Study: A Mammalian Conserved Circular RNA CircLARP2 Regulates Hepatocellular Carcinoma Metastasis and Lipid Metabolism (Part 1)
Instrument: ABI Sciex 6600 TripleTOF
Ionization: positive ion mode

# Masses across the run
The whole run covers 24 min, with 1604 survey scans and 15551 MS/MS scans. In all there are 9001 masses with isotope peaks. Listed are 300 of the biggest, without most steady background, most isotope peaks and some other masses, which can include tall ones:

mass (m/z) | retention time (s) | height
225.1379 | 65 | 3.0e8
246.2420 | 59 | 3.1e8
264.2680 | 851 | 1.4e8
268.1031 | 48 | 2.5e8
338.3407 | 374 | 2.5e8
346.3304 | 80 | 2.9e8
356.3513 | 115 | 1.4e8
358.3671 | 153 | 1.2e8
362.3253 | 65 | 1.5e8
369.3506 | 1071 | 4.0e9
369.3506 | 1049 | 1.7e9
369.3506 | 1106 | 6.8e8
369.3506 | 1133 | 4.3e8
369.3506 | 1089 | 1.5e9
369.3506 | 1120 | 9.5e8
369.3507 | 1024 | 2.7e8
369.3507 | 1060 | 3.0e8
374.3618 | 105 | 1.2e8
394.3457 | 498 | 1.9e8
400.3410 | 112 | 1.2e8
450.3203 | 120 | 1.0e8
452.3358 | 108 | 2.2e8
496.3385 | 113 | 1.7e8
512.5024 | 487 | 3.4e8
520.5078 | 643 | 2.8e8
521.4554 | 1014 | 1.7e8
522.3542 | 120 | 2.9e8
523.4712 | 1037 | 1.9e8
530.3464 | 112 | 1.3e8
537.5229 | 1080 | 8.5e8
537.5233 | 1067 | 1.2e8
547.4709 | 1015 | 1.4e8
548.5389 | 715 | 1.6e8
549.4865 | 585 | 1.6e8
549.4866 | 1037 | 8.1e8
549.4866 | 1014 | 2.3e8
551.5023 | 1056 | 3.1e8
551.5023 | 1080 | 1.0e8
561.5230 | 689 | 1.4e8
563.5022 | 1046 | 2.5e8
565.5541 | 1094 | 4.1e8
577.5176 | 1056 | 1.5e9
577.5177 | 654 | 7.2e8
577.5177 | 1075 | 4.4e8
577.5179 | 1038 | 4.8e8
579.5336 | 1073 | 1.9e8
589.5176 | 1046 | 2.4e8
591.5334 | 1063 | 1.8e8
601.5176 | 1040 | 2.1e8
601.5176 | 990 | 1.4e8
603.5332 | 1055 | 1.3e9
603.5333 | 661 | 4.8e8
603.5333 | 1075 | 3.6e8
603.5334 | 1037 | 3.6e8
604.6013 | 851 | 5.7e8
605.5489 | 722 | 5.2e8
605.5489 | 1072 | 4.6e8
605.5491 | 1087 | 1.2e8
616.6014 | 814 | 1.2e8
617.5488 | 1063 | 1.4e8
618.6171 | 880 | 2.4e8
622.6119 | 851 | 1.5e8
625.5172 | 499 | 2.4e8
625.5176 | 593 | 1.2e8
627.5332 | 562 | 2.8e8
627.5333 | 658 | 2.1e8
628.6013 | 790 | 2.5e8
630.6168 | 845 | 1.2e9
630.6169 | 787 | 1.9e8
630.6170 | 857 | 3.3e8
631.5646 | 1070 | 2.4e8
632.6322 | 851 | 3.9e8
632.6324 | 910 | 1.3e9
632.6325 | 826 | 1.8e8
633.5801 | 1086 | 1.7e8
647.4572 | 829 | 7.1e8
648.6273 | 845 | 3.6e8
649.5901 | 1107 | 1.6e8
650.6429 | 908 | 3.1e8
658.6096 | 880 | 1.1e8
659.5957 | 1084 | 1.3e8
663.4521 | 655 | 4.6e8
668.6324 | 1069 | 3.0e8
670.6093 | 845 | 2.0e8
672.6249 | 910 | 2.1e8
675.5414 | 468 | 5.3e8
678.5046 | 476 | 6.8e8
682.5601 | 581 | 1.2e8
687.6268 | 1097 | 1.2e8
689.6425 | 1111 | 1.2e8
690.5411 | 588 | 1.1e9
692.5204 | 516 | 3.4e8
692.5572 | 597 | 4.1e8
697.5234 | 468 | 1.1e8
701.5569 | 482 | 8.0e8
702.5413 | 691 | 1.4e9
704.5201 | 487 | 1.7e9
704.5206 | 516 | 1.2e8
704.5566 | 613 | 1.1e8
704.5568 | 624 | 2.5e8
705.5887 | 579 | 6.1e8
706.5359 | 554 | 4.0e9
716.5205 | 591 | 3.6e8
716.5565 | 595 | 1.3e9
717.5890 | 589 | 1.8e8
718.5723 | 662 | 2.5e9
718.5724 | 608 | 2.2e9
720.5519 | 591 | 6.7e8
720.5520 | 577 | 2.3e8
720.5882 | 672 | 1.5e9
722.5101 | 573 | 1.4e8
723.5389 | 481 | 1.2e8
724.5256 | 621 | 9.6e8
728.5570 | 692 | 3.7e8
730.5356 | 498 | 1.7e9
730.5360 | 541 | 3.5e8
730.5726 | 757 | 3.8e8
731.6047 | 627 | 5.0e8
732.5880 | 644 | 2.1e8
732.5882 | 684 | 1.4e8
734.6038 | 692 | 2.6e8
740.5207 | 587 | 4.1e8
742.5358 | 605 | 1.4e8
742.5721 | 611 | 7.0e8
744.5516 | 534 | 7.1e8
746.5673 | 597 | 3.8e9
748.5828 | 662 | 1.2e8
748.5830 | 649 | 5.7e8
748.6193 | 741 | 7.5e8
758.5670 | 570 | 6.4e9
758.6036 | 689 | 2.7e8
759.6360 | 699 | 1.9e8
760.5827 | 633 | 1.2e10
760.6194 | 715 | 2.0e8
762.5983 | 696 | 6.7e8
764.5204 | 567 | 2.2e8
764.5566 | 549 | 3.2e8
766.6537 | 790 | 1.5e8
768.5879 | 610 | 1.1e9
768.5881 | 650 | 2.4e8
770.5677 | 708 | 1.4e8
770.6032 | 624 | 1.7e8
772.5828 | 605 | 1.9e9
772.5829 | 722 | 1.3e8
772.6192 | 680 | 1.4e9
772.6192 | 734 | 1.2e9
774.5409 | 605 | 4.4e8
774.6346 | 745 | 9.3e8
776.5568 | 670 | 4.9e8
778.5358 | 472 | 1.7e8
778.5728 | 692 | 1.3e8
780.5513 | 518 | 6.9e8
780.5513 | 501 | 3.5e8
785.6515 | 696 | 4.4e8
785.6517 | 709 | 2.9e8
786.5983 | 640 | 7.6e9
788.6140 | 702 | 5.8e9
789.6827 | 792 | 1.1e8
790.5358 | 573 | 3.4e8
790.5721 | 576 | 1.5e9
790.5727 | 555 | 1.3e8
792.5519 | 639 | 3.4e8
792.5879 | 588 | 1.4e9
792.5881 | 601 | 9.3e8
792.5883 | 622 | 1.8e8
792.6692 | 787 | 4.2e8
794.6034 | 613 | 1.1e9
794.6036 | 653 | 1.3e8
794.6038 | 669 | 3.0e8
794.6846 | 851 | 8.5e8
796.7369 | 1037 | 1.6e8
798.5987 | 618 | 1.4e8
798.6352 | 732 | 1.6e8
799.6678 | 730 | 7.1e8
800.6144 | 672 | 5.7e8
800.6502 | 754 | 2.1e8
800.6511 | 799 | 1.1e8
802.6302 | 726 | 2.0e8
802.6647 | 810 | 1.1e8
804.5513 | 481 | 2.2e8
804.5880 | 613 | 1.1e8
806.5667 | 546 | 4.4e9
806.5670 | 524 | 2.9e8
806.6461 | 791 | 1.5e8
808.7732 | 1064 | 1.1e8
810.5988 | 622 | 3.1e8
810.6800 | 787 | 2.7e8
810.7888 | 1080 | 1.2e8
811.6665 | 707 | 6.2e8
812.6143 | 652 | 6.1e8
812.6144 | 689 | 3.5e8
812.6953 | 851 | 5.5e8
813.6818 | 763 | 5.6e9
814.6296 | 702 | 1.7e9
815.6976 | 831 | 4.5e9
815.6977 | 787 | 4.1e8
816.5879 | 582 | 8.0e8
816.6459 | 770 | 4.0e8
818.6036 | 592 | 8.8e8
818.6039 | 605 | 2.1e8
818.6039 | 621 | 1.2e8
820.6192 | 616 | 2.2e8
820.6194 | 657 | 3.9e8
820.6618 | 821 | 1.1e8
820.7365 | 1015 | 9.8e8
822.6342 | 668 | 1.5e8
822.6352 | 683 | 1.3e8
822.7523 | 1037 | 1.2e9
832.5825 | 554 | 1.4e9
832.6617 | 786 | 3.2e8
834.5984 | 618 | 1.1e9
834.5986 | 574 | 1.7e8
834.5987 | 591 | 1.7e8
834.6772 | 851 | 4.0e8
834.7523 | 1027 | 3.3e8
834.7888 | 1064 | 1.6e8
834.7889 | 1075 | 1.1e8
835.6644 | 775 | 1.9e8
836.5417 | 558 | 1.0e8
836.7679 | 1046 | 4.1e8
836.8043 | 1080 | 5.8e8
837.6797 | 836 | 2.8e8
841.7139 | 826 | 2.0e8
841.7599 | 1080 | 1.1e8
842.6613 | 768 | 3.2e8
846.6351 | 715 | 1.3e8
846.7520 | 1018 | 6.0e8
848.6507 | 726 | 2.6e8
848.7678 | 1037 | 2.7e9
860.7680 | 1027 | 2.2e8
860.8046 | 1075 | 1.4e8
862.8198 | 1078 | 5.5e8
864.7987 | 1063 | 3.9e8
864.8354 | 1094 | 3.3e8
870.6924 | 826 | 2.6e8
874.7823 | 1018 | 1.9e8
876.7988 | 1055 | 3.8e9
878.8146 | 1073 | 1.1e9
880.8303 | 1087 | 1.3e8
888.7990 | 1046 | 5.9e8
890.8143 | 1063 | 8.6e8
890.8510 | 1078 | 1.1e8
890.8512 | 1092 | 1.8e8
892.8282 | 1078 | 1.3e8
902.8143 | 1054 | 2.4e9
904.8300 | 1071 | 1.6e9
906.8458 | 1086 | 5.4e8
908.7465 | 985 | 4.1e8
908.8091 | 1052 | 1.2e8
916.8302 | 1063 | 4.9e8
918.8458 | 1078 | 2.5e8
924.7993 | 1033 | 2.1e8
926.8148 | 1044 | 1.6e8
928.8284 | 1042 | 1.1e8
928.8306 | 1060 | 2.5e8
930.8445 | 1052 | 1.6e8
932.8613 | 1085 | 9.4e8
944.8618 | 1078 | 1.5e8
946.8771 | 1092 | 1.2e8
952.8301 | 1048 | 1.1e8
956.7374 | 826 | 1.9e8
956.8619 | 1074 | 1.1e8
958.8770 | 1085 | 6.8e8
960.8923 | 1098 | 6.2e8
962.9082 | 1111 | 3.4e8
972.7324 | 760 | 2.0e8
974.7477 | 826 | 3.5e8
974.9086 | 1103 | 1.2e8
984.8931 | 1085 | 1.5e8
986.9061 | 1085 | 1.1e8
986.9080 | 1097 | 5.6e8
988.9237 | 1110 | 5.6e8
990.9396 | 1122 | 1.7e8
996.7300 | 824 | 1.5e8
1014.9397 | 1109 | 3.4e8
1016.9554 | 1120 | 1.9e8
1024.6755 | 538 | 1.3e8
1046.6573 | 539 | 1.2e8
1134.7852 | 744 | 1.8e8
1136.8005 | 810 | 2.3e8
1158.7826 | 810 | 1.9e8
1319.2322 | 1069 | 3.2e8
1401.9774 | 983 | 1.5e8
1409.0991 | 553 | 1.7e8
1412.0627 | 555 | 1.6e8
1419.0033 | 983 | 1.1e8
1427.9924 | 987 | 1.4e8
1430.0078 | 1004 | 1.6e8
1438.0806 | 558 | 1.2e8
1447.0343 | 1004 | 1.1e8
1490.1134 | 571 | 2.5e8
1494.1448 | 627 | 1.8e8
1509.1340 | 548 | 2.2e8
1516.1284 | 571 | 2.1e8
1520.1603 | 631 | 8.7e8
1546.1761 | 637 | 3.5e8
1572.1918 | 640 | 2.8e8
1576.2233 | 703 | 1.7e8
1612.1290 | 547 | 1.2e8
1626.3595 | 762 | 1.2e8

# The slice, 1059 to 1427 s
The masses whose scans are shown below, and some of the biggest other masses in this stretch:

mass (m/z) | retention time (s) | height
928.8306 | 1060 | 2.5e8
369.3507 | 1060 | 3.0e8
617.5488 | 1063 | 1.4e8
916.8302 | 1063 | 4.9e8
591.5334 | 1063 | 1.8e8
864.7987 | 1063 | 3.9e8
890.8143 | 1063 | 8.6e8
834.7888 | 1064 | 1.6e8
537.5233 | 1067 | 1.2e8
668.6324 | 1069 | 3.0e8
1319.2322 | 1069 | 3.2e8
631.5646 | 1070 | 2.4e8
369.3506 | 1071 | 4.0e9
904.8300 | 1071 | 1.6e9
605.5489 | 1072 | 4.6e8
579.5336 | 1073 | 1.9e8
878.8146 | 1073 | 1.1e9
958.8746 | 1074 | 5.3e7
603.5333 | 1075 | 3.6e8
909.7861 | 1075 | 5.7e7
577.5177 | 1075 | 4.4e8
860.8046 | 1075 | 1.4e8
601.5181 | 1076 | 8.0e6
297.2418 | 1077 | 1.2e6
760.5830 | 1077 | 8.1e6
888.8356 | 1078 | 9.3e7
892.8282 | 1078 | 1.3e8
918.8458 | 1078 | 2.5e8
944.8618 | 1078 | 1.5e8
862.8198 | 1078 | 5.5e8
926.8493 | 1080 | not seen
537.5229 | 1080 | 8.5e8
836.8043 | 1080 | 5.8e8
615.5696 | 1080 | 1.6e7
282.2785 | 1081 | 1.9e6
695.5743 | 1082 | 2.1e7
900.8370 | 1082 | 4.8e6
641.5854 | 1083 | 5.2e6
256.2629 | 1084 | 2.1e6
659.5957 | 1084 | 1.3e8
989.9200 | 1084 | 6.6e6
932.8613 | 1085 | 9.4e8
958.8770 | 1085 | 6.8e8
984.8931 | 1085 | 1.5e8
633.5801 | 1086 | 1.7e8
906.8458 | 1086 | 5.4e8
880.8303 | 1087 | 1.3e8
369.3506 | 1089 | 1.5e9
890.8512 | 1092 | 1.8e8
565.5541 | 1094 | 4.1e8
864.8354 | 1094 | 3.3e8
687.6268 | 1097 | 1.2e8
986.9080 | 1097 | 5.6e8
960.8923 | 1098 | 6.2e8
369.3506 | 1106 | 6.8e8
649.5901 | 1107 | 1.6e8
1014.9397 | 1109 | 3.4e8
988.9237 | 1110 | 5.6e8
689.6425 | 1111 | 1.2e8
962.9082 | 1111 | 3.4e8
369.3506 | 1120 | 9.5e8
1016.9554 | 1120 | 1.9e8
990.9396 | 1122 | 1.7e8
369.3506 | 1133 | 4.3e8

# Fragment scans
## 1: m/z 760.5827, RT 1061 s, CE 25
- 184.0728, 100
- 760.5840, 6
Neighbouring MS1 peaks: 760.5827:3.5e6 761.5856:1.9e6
Ion C42H83NO8P+, likely [M+H]+ of C42H82NO8P; structure open. Estimated probability 0.94. Class: Glycerophospholipids.
Peak assignments:
- 760.5840 C42H83NO8P+ (precursor)
- 184.0728 C5H15NO4P+

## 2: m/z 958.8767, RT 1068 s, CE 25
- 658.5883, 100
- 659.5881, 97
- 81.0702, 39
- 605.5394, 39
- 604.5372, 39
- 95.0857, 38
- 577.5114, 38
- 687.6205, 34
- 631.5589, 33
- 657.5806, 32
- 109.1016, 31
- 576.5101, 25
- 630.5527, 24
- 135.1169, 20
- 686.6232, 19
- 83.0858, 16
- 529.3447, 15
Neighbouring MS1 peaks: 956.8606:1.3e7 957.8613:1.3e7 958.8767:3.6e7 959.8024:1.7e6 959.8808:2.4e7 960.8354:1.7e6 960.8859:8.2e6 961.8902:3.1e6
Composition C61H116NO6+; not identified further. Estimated probability 0.99. Class: Glycerolipids.
Peak assignments:
- 686.6232 C45H82O4+•
- 658.5883 C43H78O4+•
- 657.5806 C43H77O4+
- 605.5394 C38H71NO4+•
- 576.5101 C37H68O4+•
- 135.1169 C10H15+
- 109.1016 C8H13+
- 95.0857 C7H11+
- 83.0858 C6H11+
- 81.0702 C6H9+

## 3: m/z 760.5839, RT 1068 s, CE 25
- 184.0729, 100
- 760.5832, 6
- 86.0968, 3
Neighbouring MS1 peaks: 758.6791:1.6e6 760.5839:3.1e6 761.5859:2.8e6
Ion C42H83NO8P+, likely [M+H]+ of C42H82NO8P; structure open. Estimated probability 0.94. Class: Glycerophospholipids.
Peak assignments:
- 760.5832 C42H83NO8P+ (precursor)
- 184.0729 C5H15NO4P+

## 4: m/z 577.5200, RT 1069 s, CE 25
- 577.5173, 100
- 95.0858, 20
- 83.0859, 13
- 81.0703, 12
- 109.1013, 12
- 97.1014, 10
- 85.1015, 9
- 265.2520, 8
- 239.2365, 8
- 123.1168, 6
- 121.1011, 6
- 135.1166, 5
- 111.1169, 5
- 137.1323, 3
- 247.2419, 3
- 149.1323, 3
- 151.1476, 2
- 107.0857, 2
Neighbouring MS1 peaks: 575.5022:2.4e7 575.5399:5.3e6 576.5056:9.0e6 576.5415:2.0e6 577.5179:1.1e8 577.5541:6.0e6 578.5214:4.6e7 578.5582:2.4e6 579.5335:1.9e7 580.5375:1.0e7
Composition C37H69O4+; not identified further. Estimated probability 1.00. Class: Glycerolipids.
Peak assignments:
- 577.5173 C37H69O4+ (precursor)
- 265.2520 C18H33O+
- 247.2419 C18H31+
- 239.2365 C16H31O+
- 151.1476 C11H19+
- 149.1323 C11H17+
- 137.1323 C10H17+
- 135.1166 C10H15+
- 123.1168 C9H15+
- 121.1011 C9H13+
- 111.1169 C8H15+
- 109.1013 C8H13+
- 107.0857 C8H11+
- 97.1014 C7H13+
- 95.0858 C7H11+
- 85.1015 C6H13+
- 83.0859 C6H11+
- 81.0703 C6H9+

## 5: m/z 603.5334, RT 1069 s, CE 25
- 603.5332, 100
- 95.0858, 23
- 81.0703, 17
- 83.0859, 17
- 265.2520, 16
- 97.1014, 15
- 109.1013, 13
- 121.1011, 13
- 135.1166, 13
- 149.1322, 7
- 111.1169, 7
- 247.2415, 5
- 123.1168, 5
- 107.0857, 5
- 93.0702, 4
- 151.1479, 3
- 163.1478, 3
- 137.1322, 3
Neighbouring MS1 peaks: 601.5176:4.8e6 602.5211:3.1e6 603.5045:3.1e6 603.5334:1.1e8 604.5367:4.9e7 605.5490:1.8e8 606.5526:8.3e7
Composition C39H71O4+; not identified further. Estimated probability 1.00. Class: Glycerolipids.
Peak assignments:
- 603.5332 C39H71O4+ (precursor)
- 265.2520 C18H33O+
- 247.2415 C18H31+
- 163.1478 C12H19+
- 151.1479 C11H19+
- 149.1322 C11H17+
- 137.1322 C10H17+
- 135.1166 C10H15+
- 123.1168 C9H15+
- 121.1011 C9H13+
- 111.1169 C8H15+
- 109.1013 C8H13+
- 107.0857 C8H11+
- 97.1014 C7H13+
- 95.0858 C7H11+
- 93.0702 C7H9+
- 83.0859 C6H11+
- 81.0703 C6H9+

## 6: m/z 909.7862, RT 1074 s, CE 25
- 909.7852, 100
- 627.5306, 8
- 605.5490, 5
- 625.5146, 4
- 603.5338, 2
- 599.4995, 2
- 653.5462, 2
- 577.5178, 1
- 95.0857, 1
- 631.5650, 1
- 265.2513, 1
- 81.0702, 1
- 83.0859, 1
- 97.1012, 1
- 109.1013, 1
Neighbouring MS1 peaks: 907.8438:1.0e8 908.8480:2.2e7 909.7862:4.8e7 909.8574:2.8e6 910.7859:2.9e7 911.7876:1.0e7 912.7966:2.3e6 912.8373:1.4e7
Composition C57H106NaO6+; not identified further. Estimated probability 0.97. Class: Glycerolipids.
Peak assignments:
- 909.7852 C57H106NaO6+ (precursor)
- 599.4995 C37H68NaO4+
- 265.2513 C16H34NaO+
- 109.1013 C8H13+
- 97.1012 C7H13+
- 95.0857 C7H11+
- 83.0859 C6H11+
- 81.0702 C6H9+

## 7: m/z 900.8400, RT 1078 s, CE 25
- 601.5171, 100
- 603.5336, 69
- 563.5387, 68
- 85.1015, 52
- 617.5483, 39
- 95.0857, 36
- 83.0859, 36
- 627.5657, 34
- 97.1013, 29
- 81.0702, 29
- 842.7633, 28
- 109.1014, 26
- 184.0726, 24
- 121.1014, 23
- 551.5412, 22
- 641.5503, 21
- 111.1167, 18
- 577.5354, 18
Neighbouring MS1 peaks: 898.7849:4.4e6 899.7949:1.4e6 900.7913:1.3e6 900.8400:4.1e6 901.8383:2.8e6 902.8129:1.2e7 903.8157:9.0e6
Low-mass fragments fit 121.1014 C9H13+, 111.1167 C8H15+, 109.1014 C8H13+, 97.1013 C7H13+, 95.0857 C7H11+, 85.1015 C6H13+, 83.0859 C6H11+, 81.0702 C6H9+. Formula: undetermined. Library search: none.

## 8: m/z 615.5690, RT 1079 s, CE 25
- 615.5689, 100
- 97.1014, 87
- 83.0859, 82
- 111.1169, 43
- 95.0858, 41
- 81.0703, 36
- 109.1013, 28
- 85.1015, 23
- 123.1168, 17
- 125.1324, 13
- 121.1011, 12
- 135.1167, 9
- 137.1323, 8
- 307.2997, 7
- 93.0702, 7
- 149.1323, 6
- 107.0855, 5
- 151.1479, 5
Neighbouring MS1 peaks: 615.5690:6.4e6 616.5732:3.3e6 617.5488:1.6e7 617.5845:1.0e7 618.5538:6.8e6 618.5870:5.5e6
Best ion formula, uncertain: C41H75O3+.
Peak assignments:
- 615.5689 C41H75O3+ (precursor)
- 307.2997 C21H39O+
- 151.1479 C11H19+
- 149.1323 C11H17+
- 137.1323 C10H17+
- 135.1167 C10H15+
- 125.1324 C9H17+
- 123.1168 C9H15+
- 121.1011 C9H13+
- 111.1169 C8H15+
- 109.1013 C8H13+
- 107.0855 C8H11+
- 97.1014 C7H13+
- 95.0858 C7H11+
- 93.0702 C7H9+
- 85.1015 C6H13+
- 83.0859 C6H11+
- 81.0703 C6H9+

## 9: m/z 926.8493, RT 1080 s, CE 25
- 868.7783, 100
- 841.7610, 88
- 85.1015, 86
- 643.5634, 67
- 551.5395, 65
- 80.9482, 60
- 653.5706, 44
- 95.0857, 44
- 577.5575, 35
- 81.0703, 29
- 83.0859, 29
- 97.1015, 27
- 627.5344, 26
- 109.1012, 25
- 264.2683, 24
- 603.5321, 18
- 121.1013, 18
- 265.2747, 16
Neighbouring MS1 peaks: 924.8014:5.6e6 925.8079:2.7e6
Best ion formula, uncertain: C60H112NO5+. Estimated probability 0.70.
Peak assignments:
- 868.7783 C56H102NO5+ (loss of C4H10)
- 627.5344 C41H71O4+
- 577.5575 C38H73O3+
- 551.5395 C36H71O3+
- 264.2683 C18H34N+
- 121.1013 C9H13+
- 109.1012 C8H13+
- 97.1015 C7H13+
- 95.0857 C7H11+
- 85.1015 C6H13+
- 83.0859 C6H11+
- 81.0703 C6H9+

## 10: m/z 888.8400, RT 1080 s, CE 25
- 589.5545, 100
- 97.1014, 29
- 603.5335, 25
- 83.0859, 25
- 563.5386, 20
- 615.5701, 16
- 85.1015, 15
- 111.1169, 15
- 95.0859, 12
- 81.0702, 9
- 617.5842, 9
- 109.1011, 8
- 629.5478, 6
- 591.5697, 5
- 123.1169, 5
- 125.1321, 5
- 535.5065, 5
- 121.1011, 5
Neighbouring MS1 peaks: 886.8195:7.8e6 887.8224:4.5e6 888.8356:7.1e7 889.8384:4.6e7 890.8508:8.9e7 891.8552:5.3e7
Ion C57H110NO5+, likely [M+NH4]+ of C57H106O5; structure open. Estimated probability 0.98. Class: Glycerolipids.
Peak assignments:
- 615.5701 C41H75O3+
- 603.5335 C39H71O4+
- 591.5697 C39H75O3+
- 589.5545 C39H73O3+
- 563.5386 C37H71O3+
- 125.1321 C9H17+
- 123.1169 C9H15+
- 121.1011 C9H13+
- 111.1169 C8H15+
- 109.1011 C8H13+
- 97.1014 C7H13+
- 95.0859 C7H11+
- 85.1015 C6H13+
- 83.0859 C6H11+
- 81.0702 C6H9+

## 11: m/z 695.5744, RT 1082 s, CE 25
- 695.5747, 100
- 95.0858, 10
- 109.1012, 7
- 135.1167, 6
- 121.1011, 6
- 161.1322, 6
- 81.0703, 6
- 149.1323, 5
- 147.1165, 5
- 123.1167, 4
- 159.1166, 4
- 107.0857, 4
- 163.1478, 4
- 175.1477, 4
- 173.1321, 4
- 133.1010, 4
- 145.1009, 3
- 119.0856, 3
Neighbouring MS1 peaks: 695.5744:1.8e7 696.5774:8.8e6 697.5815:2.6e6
Formula only (level 4): ion C49H75O2+; adduct uncertain.
Peak assignments:
- 695.5747 C49H75O2+ (precursor)
- 175.1477 C13H19+
- 173.1321 C13H17+
- 163.1478 C12H19+
- 161.1322 C12H17+
- 159.1166 C12H15+
- 149.1323 C11H17+
- 147.1165 C11H15+
- 145.1009 C11H13+
- 135.1167 C10H15+
- 133.1010 C10H13+
- 123.1167 C9H15+
- 121.1011 C9H13+
- 119.0856 C9H11+
- 109.1012 C8H13+
- 107.0857 C8H11+
- 95.0858 C7H11+
- 81.0703 C6H9+

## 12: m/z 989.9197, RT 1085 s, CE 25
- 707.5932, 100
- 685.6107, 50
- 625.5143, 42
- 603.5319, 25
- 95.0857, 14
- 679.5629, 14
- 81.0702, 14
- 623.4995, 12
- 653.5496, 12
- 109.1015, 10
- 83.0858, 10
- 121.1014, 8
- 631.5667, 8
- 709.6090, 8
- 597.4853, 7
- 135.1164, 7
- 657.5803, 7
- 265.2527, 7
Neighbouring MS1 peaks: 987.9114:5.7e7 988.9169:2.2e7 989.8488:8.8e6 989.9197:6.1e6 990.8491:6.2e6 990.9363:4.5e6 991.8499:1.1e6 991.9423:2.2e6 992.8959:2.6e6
Composition C62H121N2O6+; not identified further. This ion alone may not settle the call. Estimated probability 0.91.
Peak assignments:
- 709.6090 C42H81N2O6+
- 707.5932 C42H79N2O6+
- 685.6107 C40H81N2O6+
- 679.5629 C40H75N2O6+
- 631.5667 C41H75O4+
- 625.5143 C36H69N2O6+
- 623.4995 C36H67N2O6+
- 603.5319 C34H71N2O6+
- 597.4853 C34H65N2O6+
- 265.2527 C18H33O+
- 135.1164 C10H15+
- 121.1014 C9H13+
- 109.1015 C8H13+
- 95.0857 C7H11+
- 83.0858 C6H11+
- 81.0702 C6H9+

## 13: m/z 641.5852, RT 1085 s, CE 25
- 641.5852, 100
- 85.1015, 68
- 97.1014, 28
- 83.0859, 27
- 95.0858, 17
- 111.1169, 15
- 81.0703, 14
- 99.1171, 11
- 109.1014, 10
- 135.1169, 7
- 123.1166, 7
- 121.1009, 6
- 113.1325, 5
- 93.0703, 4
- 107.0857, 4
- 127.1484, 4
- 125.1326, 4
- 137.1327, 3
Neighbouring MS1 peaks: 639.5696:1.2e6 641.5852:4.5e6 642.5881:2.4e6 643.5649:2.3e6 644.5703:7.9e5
The ion is best explained as C43H77O3+.
Peak assignments:
- 641.5852 C43H77O3+ (precursor)
- 137.1327 C10H17+
- 135.1169 C10H15+
- 127.1484 C9H19+
- 125.1326 C9H17+
- 123.1166 C9H15+
- 121.1009 C9H13+
- 113.1325 C8H17+
- 111.1169 C8H15+
- 109.1014 C8H13+
- 107.0857 C8H11+
- 99.1171 C7H15+
- 97.1014 C7H13+
- 95.0858 C7H11+
- 93.0703 C7H9+
- 85.1015 C6H13+
- 83.0859 C6H11+
- 81.0703 C6H9+

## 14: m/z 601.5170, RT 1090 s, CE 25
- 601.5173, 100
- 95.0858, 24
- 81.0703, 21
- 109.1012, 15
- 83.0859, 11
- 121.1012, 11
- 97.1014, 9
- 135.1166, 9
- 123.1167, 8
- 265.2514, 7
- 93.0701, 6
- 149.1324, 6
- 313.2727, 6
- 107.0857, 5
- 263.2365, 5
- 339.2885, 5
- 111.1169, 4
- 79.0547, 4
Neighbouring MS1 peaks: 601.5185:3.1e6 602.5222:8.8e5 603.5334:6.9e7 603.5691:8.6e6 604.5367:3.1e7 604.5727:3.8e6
Ion C39H69O4+, likely [M+H-H2O]+ of C39H70O5; structure open. Estimated probability 0.95. Class: Glycerolipids.
Peak assignments:
- 601.5173 C39H69O4+ (precursor)
- 339.2885 C21H39O3+
- 263.2365 C18H31O+
- 149.1324 C11H17+
- 135.1166 C10H15+
- 123.1167 C9H15+
- 121.1012 C9H13+
- 111.1169 C8H15+
- 109.1012 C8H13+
- 107.0857 C8H11+
- 97.1014 C7H13+
- 95.0858 C7H11+
- 93.0701 C7H9+
- 83.0859 C6H11+
- 81.0703 C6H9+
- 79.0547 C6H7+

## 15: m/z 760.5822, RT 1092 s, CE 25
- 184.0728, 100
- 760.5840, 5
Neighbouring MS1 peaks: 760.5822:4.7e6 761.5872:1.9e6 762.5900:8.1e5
Ion C42H83NO8P+, likely [M+H]+ of C42H82NO8P; structure open. Estimated probability 0.94. Class: Glycerophospholipids.
Peak assignments:
- 760.5840 C42H83NO8P+ (precursor)
- 184.0728 C5H15NO4P+

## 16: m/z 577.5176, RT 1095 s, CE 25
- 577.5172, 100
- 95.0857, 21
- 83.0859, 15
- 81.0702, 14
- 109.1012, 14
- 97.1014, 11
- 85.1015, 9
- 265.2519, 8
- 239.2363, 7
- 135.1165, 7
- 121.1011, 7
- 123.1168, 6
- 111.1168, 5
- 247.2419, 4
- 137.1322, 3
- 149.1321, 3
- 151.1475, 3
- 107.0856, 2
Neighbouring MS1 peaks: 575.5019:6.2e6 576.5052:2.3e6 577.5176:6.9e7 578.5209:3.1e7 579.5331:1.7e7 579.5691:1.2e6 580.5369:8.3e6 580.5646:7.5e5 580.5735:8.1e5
Composition C37H69O4+; not identified further. Estimated probability 1.00. Class: Glycerolipids.
Peak assignments:
- 577.5172 C37H69O4+ (precursor)
- 265.2519 C18H33O+
- 247.2419 C18H31+
- 239.2363 C16H31O+
- 151.1475 C11H19+
- 149.1321 C11H17+
- 137.1322 C10H17+
- 135.1165 C10H15+
- 123.1168 C9H15+
- 121.1011 C9H13+
- 111.1168 C8H15+
- 109.1012 C8H13+
- 107.0856 C8H11+
- 97.1014 C7H13+
- 95.0857 C7H11+
- 85.1015 C6H13+
- 83.0859 C6H11+
- 81.0702 C6H9+

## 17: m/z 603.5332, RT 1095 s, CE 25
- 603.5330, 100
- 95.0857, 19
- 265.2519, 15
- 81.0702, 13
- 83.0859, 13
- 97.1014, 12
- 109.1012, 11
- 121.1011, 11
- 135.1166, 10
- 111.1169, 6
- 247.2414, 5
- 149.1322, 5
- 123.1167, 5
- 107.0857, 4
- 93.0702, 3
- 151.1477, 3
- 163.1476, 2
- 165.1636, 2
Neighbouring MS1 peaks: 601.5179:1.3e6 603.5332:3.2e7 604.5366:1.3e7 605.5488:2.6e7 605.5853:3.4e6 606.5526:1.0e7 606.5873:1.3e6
Composition C39H71O4+; not identified further. Estimated probability 1.00. Class: Glycerolipids.
Peak assignments:
- 603.5330 C39H71O4+ (precursor)
- 265.2519 C18H33O+
- 247.2414 C18H31+
- 165.1636 C12H21+
- 163.1476 C12H19+
- 151.1477 C11H19+
- 149.1322 C11H17+
- 135.1166 C10H15+
- 123.1167 C9H15+
- 121.1011 C9H13+
- 111.1169 C8H15+
- 109.1012 C8H13+
- 107.0857 C8H11+
- 97.1014 C7H13+
- 95.0857 C7H11+
- 93.0702 C7H9+
- 83.0859 C6H11+
- 81.0702 C6H9+

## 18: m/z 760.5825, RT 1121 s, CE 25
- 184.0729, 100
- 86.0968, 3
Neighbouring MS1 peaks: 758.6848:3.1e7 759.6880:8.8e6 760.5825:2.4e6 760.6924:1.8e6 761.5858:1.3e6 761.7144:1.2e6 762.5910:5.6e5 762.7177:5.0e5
PC 34:1, C42H82NO8P, [M+H]+; phosphatidylcholine by its class-specific fragments.
Peak assignments:
- 184.0729 C5H15NO4P+

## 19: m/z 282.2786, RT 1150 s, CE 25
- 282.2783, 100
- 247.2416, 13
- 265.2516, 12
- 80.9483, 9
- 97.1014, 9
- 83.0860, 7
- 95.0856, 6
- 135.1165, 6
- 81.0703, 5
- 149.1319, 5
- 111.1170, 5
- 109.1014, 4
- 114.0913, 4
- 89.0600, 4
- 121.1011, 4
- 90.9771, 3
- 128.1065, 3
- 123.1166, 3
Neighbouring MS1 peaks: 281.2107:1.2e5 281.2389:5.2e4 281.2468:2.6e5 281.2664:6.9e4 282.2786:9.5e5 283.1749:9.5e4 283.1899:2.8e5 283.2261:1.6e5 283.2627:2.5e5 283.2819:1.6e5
A weak lead: FA 18:1 amide, C18H35NO, [M+H]+. Estimated probability 0.62.
Peak assignments:
- 282.2783 C18H36NO+ (precursor)
- 247.2416 C18H31+ (loss of H2O + NH3)
- 149.1319 C11H17+
- 135.1165 C10H15+
- 128.1065 C7H14NO+ (loss of C11H22)
- 123.1166 C9H15+ (loss of C9H21NO)
- 121.1011 C9H13+
- 114.0913 C6H12NO+ (loss of C12H24)
- 111.1170 C8H15+ (loss of C10H21NO)
- 109.1014 C8H13+ (loss of C10H23NO)
- 97.1014 C7H13+ (loss of C11H23NO)
- 95.0856 C7H11+ (loss of C11H25NO)
- 83.0860 C6H11+ (loss of C12H25NO)
- 81.0703 C6H9+

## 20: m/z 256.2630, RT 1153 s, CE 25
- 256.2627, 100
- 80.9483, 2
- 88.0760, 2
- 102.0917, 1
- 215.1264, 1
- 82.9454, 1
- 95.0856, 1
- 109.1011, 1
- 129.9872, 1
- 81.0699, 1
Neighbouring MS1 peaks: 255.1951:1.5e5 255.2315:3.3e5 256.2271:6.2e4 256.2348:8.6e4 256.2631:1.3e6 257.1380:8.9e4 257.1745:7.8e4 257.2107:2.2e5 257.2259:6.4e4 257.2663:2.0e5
Best ion formula, uncertain: C16H34NO+. Estimated probability 0.56.
Peak assignments:
- 256.2627 C16H34NO+ (precursor)
- 109.1011 C8H13+
- 102.0917 C5H12NO+ (loss of C11H22)
- 95.0856 C7H11+
- 88.0760 C4H10NO+ (loss of C12H24)
- 81.0699 C6H9+

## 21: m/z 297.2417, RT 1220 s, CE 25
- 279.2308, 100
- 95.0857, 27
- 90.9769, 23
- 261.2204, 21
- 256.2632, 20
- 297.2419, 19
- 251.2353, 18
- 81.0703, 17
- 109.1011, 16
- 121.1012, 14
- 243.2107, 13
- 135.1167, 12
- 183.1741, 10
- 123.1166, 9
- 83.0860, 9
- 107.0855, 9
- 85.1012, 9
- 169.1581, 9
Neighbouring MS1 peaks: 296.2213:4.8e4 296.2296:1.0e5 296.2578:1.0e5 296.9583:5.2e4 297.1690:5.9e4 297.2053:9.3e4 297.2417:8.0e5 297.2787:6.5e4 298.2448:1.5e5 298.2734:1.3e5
Composition C18H33O3+; not identified further.

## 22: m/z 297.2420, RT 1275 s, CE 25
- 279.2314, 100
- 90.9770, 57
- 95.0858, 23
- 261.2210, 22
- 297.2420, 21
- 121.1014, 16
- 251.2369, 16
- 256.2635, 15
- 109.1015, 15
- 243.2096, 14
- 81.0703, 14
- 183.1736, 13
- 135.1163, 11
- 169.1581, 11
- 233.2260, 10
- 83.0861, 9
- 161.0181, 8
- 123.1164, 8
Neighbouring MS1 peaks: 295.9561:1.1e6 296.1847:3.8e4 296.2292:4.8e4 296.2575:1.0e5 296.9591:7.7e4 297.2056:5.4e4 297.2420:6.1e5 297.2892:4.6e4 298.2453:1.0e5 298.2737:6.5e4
Composition C18H33O3+; not identified further. Estimated probability 1.00.
Peak assignments:
- 297.2420 C18H33O3+ (precursor)
- 279.2314 C18H31O2+ (loss of H2O)
- 261.2210 C18H29O+ (loss of 2 H2O)
- 251.2369 C17H31O+ (loss of CH2O2)
- 233.2260 C17H29+ (loss of CH2O2 + H2O)
- 183.1736 C12H23O+ (loss of C6H10O2)
- 169.1581 C11H21O+ (loss of C7H12O2)
- 135.1163 C10H15+ (loss of C8H18O3)
- 123.1164 C9H15+ (loss of C9H18O3)
- 121.1014 C9H13+ (loss of C9H20O3)
- 109.1015 C8H13+ (loss of C10H20O3)
- 95.0858 C7H11+
- 83.0861 C6H11+
- 81.0703 C6H9+

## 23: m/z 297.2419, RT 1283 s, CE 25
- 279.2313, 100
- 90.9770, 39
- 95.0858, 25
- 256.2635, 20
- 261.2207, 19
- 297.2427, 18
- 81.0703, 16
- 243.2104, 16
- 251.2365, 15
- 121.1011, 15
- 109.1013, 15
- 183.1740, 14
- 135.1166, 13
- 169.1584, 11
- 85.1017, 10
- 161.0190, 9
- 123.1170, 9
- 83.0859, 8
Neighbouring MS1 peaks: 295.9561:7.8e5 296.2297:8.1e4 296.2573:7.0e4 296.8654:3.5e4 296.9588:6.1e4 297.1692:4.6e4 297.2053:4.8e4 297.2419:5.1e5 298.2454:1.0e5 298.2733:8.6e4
Composition C18H33O3+; not identified further. Estimated probability 0.99.
Peak assignments:
- 297.2427 C18H33O3+ (precursor)
- 279.2313 C18H31O2+ (loss of H2O)
- 261.2207 C18H29O+ (loss of 2 H2O)
- 251.2365 C17H31O+ (loss of CH2O2)
- 243.2104 C18H27+ (loss of 3 H2O)
- 183.1740 C12H23O+ (loss of C6H10O2)
- 169.1584 C11H21O+ (loss of C7H12O2)
- 135.1166 C10H15+ (loss of C8H18O3)
- 123.1170 C9H15+ (loss of C9H18O3)
- 121.1011 C9H13+ (loss of C9H20O3)
- 109.1013 C8H13+ (loss of C10H20O3)
- 95.0858 C7H11+
- 85.1017 C6H13+
- 83.0859 C6H11+
- 81.0703 C6H9+

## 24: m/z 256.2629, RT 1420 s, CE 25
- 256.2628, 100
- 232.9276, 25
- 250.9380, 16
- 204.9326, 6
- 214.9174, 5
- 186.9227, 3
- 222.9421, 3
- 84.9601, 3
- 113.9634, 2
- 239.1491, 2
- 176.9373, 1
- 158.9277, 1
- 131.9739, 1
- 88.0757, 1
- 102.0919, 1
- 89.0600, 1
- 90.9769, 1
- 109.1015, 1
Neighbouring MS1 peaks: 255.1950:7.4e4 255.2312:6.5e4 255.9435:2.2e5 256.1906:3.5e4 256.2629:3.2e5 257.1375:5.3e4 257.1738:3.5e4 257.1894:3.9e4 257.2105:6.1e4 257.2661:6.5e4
Composition C16H34NO+; not identified further. This ion alone may not settle the call.

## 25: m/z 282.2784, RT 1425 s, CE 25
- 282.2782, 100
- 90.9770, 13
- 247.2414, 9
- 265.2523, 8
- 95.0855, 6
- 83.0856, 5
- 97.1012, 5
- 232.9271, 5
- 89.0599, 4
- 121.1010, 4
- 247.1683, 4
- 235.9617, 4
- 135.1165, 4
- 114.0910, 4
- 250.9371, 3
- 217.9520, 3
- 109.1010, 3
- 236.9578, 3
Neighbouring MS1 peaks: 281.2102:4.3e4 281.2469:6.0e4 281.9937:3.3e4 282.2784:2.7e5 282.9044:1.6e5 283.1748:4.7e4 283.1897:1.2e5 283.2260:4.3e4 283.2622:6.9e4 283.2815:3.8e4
Composition C18H36NO+; not identified further. Estimated probability 0.99.
Peak assignments:
- 282.2782 C18H36NO+ (precursor)
- 265.2523 C18H33O+ (loss of NH3)
- 247.2414 C18H31+ (loss of H2O + NH3)
- 135.1165 C10H15+
- 121.1010 C9H13+
- 114.0910 C6H12NO+ (loss of C12H24)
- 109.1010 C8H13+ (loss of C10H23NO)
- 97.1012 C7H13+ (loss of C11H23NO)
- 95.0855 C7H11+ (loss of C11H25NO)
- 83.0856 C6H11+ (loss of C12H25NO)

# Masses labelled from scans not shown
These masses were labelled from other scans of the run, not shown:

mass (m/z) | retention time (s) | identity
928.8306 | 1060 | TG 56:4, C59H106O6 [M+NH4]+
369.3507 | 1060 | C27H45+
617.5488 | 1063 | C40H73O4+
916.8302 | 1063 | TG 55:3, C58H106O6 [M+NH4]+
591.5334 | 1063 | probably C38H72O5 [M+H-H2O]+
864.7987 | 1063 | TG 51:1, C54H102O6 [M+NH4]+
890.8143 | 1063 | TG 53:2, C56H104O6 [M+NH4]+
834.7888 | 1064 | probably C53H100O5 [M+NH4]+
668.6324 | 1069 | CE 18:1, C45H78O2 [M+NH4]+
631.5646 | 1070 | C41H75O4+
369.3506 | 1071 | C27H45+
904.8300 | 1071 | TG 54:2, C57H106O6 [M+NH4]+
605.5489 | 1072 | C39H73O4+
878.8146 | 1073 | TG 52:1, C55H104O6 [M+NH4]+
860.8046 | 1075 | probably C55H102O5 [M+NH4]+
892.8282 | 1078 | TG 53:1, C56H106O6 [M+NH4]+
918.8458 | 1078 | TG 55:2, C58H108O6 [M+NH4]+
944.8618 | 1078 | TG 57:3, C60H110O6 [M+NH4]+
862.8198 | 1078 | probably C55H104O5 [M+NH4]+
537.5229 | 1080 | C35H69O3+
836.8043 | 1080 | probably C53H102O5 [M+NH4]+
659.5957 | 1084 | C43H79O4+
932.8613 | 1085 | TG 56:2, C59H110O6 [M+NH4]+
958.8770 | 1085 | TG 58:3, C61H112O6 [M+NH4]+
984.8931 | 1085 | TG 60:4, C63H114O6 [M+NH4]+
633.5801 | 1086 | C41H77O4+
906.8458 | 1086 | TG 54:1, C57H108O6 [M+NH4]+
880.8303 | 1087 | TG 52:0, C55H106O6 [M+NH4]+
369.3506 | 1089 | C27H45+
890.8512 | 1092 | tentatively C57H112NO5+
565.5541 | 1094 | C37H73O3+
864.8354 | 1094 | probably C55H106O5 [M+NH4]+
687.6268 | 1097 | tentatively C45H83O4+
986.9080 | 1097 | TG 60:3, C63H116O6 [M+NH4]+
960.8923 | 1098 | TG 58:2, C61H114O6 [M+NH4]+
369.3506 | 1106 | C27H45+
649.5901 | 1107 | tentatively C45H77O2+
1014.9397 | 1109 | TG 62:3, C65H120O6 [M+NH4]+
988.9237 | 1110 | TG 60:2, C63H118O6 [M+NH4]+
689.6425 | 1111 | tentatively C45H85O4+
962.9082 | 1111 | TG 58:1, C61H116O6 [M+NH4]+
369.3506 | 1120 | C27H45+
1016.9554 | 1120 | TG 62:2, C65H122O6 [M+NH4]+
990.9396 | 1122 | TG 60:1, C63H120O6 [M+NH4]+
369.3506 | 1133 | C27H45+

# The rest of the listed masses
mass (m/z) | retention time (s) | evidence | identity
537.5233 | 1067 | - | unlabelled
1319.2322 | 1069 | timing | probably [2M+NH4]+ of the molecule that gives 668.6324 (CE 18:1)
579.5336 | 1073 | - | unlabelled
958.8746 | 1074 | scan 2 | C61H116NO6+
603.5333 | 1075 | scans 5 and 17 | C39H71O4+
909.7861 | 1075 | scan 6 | C57H106NaO6+
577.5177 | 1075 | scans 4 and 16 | C37H69O4+
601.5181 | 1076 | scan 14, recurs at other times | probably C39H70O5 [M+H-H2O]+ (perhaps background, or a peak's tail)
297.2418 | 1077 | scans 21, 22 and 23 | probably C18H33O3+
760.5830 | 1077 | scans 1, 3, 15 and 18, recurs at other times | PC 34:1, C42H82NO8P [M+H]+ (perhaps background, or a peak's tail)
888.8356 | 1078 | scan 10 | probably C57H106O5 [M+NH4]+
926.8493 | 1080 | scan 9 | tentatively C60H112NO5+ (not in the survey scan, so doubtful)
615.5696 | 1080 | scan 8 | tentatively C41H75O3+
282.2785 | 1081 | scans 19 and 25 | tentatively FA 18:1 amide, C18H35NO [M+H]+, usually a lab contaminant
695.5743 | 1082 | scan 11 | C49H75O2+
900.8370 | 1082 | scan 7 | unlabelled
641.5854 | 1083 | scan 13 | C43H77O3+
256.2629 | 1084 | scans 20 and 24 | tentatively C16H34NO+
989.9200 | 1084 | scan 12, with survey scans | probably an isotope peak of 986.9061, and not the ion that its scan alone suggests

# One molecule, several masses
- At 1069 s, 2 masses probably come from one molecule, CE 18:1 (C45H78O2): 668.6324 [M+NH4]+ and 1319.2322 [2M+NH4]+.